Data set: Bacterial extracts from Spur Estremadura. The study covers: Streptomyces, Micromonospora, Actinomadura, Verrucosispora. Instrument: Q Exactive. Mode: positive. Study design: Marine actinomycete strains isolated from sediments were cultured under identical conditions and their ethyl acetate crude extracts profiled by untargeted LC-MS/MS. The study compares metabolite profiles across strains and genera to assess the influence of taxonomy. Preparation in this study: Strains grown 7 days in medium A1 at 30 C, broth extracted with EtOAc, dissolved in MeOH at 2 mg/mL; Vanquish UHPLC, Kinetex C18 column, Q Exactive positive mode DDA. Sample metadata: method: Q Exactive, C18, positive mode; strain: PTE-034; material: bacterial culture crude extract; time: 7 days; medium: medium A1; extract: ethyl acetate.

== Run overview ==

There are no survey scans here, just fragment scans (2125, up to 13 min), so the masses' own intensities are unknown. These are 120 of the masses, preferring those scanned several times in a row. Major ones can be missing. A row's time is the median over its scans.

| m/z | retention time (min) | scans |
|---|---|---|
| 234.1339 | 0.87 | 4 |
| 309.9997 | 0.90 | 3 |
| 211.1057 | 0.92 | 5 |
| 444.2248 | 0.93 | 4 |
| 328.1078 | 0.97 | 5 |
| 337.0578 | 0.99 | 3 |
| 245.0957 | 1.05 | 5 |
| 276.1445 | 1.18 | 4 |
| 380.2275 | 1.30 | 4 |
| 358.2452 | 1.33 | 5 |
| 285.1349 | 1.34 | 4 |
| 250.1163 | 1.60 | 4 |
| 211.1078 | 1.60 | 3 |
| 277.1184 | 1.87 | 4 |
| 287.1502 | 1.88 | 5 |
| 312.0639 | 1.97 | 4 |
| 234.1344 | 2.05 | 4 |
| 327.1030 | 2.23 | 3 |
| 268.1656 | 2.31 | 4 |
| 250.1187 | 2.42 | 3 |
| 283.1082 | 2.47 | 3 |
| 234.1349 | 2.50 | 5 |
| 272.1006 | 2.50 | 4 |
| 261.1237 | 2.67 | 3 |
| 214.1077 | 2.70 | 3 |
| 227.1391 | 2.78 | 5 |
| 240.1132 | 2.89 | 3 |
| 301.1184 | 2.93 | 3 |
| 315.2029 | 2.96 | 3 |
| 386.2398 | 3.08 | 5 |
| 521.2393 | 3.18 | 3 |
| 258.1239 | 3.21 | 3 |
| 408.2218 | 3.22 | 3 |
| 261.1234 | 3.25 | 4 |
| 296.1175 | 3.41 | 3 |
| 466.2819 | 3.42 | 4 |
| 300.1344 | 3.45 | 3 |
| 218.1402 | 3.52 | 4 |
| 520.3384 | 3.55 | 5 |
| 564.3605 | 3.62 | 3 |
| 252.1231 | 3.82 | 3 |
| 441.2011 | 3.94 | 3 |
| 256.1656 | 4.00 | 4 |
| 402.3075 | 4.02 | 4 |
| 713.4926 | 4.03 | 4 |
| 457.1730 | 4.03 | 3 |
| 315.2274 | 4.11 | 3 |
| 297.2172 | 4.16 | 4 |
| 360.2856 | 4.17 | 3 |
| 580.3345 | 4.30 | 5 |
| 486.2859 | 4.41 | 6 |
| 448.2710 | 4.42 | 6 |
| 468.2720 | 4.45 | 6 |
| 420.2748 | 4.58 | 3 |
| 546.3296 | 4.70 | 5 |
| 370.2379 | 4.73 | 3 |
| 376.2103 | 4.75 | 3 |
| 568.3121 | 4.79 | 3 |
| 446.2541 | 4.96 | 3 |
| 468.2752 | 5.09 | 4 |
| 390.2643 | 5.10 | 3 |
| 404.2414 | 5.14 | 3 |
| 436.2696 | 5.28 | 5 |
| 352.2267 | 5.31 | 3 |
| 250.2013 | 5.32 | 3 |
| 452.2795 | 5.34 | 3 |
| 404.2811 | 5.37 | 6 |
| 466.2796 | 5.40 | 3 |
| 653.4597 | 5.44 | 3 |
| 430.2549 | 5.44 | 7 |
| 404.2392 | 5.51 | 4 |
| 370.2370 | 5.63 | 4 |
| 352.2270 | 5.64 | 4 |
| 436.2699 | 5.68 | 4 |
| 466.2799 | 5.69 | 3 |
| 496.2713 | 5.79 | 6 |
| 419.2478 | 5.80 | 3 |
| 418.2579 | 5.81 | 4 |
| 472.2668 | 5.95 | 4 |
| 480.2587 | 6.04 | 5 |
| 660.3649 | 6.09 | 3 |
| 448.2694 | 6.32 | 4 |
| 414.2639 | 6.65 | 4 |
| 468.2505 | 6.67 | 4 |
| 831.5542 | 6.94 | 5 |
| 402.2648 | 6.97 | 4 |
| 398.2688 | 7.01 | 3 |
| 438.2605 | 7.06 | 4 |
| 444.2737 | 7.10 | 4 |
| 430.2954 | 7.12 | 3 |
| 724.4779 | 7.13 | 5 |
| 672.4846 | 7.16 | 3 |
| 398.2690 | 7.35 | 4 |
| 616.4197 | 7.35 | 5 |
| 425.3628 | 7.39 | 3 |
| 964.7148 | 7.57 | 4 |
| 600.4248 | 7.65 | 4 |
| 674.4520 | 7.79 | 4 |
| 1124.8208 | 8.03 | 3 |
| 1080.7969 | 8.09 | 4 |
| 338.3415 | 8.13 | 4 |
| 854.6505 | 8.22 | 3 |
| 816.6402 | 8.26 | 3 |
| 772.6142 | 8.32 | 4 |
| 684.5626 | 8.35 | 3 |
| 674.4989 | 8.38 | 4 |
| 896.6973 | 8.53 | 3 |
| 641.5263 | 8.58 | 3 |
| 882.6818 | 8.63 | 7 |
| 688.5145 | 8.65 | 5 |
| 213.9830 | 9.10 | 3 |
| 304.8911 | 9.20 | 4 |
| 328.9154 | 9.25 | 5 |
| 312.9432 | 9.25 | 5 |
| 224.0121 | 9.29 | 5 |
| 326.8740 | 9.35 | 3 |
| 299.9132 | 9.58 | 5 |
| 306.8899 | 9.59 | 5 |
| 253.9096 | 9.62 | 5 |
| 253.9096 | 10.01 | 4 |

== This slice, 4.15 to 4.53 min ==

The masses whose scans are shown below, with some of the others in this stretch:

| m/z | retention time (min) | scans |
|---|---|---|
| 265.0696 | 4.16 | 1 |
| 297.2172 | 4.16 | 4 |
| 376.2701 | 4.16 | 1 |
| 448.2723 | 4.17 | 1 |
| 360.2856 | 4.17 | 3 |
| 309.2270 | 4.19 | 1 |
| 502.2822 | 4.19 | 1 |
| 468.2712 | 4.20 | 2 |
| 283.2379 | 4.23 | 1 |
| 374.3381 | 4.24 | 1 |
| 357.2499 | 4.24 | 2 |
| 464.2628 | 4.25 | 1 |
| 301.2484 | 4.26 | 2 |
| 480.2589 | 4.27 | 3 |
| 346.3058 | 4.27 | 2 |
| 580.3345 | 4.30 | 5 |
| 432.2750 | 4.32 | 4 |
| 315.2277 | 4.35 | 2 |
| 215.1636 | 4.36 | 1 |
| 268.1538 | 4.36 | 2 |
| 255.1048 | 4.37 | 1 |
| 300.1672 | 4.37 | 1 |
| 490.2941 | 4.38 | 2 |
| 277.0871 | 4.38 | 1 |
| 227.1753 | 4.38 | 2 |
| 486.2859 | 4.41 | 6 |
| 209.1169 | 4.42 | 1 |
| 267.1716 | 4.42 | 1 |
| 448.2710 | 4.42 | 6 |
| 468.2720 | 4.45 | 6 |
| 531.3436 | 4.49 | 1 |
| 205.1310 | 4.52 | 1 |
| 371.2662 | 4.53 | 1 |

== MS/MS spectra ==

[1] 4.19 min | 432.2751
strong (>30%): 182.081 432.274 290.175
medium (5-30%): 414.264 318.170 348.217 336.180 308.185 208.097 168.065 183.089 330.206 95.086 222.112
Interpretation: Ion C25H38NO5+, likely [M+H]+ of C25H37NO5; structure open.

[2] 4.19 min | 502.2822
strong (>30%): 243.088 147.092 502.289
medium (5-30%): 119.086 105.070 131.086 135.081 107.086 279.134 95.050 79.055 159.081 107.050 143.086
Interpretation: By mass alone: 147.092 C9H11N2+, 131.086 C10H11+, 119.086 C9H11+, 107.086 C8H11+, 105.070 C8H9+. Ranked ion formulas (unconfirmed): C29H36N5O3+, score 0.17.

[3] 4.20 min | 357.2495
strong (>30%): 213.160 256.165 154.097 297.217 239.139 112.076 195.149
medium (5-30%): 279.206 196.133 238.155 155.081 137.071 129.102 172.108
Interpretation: Best ion formula, uncertain: C17H33N4O4+.

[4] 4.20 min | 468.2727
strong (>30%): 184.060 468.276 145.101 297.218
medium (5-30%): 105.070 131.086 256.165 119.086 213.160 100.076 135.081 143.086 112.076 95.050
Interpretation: Best ion formula, uncertain: C28H38NO5+. A better scan would help confirm this.

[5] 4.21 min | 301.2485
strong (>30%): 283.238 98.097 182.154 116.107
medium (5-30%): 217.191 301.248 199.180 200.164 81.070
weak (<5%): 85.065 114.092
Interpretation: Composition C16H33N2O3+; not identified further.

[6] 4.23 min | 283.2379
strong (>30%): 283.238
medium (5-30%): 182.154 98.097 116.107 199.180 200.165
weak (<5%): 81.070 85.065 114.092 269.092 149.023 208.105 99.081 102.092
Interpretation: Best ion formula, uncertain: C16H31N2O2+.

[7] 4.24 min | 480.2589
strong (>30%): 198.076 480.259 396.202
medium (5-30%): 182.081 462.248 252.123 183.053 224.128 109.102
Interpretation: By mass alone: 109.102 C8H13+. Ranked ion formulas (unconfirmed): C25H38NO8+, score 0.81.

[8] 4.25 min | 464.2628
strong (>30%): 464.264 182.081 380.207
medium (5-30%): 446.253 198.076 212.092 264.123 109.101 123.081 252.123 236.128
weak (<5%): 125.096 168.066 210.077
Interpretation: Neutral losses: H2O to 446.253. Best ion formula, uncertain: C25H38NO7+.

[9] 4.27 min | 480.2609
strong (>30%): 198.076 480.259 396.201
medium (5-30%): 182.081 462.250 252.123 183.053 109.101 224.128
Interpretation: Best ion formula, uncertain: C26H34N5O4+. A better scan would help confirm this.

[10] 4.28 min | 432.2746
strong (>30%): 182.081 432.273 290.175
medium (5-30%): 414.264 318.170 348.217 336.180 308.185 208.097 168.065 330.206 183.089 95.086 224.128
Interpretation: Ion C25H38NO5+, likely [M+H]+ of C25H37NO5; structure open.

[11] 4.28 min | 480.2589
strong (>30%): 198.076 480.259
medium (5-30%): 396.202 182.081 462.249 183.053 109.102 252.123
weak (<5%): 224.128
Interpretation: Best ion formula, uncertain: C26H34N5O4+. A better scan would help confirm this.

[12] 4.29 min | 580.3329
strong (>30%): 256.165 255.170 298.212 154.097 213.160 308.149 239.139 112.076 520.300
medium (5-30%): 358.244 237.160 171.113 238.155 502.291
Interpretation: By mass alone: 154.097 C7H12N3O+.

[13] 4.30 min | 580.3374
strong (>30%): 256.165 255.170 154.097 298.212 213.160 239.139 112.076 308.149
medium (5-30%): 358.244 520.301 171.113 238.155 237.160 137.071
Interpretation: By mass alone: 154.097 C7H12N3O+.

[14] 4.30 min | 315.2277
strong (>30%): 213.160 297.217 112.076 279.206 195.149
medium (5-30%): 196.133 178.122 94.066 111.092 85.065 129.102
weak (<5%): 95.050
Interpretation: Ion C16H31N2O4+, likely [M+H]+ of C16H30N2O4; structure open.
Ranked candidates for C16H30N2O4 [M+H]+: 0.15 CC(C)CC(=O)NCC1CCC(NC(=O)CC(C)C)C(O)O1 | 0.85 something else

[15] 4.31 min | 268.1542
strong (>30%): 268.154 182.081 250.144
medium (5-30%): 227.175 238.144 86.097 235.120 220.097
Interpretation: Best ion formula, uncertain: C14H22NO4+. Another ion of the same compound would help confirm this.

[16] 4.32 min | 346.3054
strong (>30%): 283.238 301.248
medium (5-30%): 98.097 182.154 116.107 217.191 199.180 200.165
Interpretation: Neutral losses: C2H7N to 301.248. By mass alone: 98.097 C6H12N+. Ranked ion formulas (unconfirmed): C18H40N3O3+, score 0.17.

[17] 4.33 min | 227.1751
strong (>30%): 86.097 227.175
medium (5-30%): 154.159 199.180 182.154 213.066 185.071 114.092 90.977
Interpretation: Ion C12H23N2O2+, likely [M+H]+ of C12H22N2O2; structure open. Class: Carboxylic acids and derivatives.
Ranked candidates for C12H22N2O2 [M+H]+: 0.51 Cyclo(L-leucyl-leucyl), CC(C)CC1NC(=O)C(CC(C)C)NC1=O | 0.04 Cyclo-(Leu-Ile), CCC(C)C1N=C(O)C(CC(C)C)N=C1O | 0.45 something else

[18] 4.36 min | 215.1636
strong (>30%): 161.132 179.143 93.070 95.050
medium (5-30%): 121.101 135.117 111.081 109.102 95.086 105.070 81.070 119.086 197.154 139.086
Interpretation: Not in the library, but it fragments like 3-hydroxylauric acid (CCCCCCCCCC(O)CC(=O)O) offset by -2.0157 = -H2. Formula C12H22O3, [M+H]+. The link is tentative.

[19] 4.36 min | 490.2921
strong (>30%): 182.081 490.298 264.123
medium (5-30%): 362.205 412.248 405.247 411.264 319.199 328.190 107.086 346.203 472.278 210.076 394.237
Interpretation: By mass alone: 107.086 C8H11+. Ranked ion formulas (unconfirmed): C22H46NNaO7P+, score 0.53. Top candidate: [M+Na]+ of C22H46NO7P.

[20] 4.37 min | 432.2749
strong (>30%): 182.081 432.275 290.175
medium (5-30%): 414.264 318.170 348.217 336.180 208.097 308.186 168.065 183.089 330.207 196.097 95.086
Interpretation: Ion C25H38NO5+, likely [M+H]+ of C25H37NO5; structure open.

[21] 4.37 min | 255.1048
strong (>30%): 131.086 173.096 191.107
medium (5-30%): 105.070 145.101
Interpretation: By mass alone: 145.101 C11H13+, 131.086 C10H11+, 105.070 C8H9+. Ranked ion formulas (unconfirmed): C13H19O3S+, score 0.72.

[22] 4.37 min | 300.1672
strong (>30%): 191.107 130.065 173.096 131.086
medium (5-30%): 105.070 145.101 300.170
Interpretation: By mass alone: 145.101 C11H13+, 131.086 C10H11+, 130.065 C9H8N+, 105.070 C8H9+.

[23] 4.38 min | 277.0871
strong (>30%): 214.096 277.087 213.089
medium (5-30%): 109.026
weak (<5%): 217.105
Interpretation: Ranked ion formulas (unconfirmed): C13H18NaO3S+, score 0.10.

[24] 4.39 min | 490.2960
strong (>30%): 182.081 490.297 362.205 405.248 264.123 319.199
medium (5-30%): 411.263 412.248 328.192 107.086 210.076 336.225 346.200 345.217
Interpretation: Neutral losses: C6H6 to 412.248. By mass alone: 107.086 C8H11+. Ranked ion formulas (unconfirmed): C23H44N3O6S+, score 0.23.

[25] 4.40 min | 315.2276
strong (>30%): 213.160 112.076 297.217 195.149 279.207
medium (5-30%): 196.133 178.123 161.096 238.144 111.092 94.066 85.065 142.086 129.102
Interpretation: Ion C16H31N2O4+, likely [M+H]+ of C16H30N2O4; structure open.
Ranked candidates for C16H30N2O4 [M+H]+: 0.15 CC(C)CC(=O)NCC1CCC(NC(=O)CC(C)C)C(O)O1 | 0.85 something else

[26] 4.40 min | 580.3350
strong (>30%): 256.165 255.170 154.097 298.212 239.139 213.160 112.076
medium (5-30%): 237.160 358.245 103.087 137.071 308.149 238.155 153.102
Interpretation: By mass alone: 154.097 C7H12N3O+, 103.087 C4H11N2O+.

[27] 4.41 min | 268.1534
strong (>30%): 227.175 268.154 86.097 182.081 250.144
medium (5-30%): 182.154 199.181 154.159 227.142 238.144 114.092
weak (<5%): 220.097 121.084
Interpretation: Neutral losses: H2O to 250.144, C3H2O3 to 182.154. By mass alone: 154.159 C10H20N+, 86.097 C5H12N+.

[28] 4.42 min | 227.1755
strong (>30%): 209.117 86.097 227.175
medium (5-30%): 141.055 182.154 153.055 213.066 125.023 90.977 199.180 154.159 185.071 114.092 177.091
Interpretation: Neutral losses: CO to 199.180, CH3NO to 182.154. Ion C12H23N2O2+, likely [M+H]+ of C12H22N2O2; structure open. Some main peaks are unassigned, so the spectrum may be mixed.

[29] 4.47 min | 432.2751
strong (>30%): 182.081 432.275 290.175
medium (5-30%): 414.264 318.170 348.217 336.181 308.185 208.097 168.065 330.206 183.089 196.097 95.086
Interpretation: Ion C25H38NO5+, likely [M+H]+ of C25H37NO5; structure open.

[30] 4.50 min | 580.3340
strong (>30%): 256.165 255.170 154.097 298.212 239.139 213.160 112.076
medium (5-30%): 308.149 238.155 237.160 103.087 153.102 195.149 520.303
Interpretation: By mass alone: 154.097 C7H12N3O+, 103.087 C4H11N2O+.

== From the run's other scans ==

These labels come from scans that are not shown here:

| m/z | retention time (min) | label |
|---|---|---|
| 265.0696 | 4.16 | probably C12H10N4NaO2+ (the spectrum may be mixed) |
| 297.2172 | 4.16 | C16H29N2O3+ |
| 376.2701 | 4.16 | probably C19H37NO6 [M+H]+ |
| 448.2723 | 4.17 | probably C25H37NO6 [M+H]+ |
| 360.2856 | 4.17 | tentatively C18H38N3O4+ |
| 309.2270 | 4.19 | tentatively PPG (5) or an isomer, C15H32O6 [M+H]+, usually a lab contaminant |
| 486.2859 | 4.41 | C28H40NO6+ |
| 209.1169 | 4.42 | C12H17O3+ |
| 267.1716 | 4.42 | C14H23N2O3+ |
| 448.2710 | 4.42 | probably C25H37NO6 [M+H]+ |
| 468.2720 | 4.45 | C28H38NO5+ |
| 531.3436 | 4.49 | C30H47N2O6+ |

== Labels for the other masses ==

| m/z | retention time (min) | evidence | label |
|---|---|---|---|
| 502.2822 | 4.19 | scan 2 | unknown |
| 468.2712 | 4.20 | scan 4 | tentatively C28H38NO5+ |
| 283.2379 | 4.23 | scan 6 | tentatively C16H31N2O2+ |
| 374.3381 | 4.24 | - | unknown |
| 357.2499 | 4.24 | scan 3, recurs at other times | tentatively C17H33N4O4+ (perhaps background, or a peak's tail) |
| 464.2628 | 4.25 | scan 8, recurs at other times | tentatively C25H38NO7+ (perhaps background, or a peak's tail) |
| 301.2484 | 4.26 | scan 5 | C16H33N2O3+ |
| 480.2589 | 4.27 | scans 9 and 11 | tentatively C26H34N5O4+ |
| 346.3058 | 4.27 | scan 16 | unknown |
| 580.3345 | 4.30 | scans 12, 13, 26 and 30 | unknown |
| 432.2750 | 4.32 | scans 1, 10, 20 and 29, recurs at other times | probably C25H37NO5 [M+H]+ (perhaps background, or a peak's tail) |
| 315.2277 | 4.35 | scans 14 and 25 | probably C16H30N2O4 [M+H]+ |
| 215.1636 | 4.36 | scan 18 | probably C12H22O3 [M+H]+ |
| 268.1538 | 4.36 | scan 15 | tentatively C14H22NO4+ |
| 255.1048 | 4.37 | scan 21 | unknown |
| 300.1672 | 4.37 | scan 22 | unknown |
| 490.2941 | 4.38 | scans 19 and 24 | unknown |
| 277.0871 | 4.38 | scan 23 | unknown |
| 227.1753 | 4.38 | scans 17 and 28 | probably C12H22N2O2 [M+H]+ |
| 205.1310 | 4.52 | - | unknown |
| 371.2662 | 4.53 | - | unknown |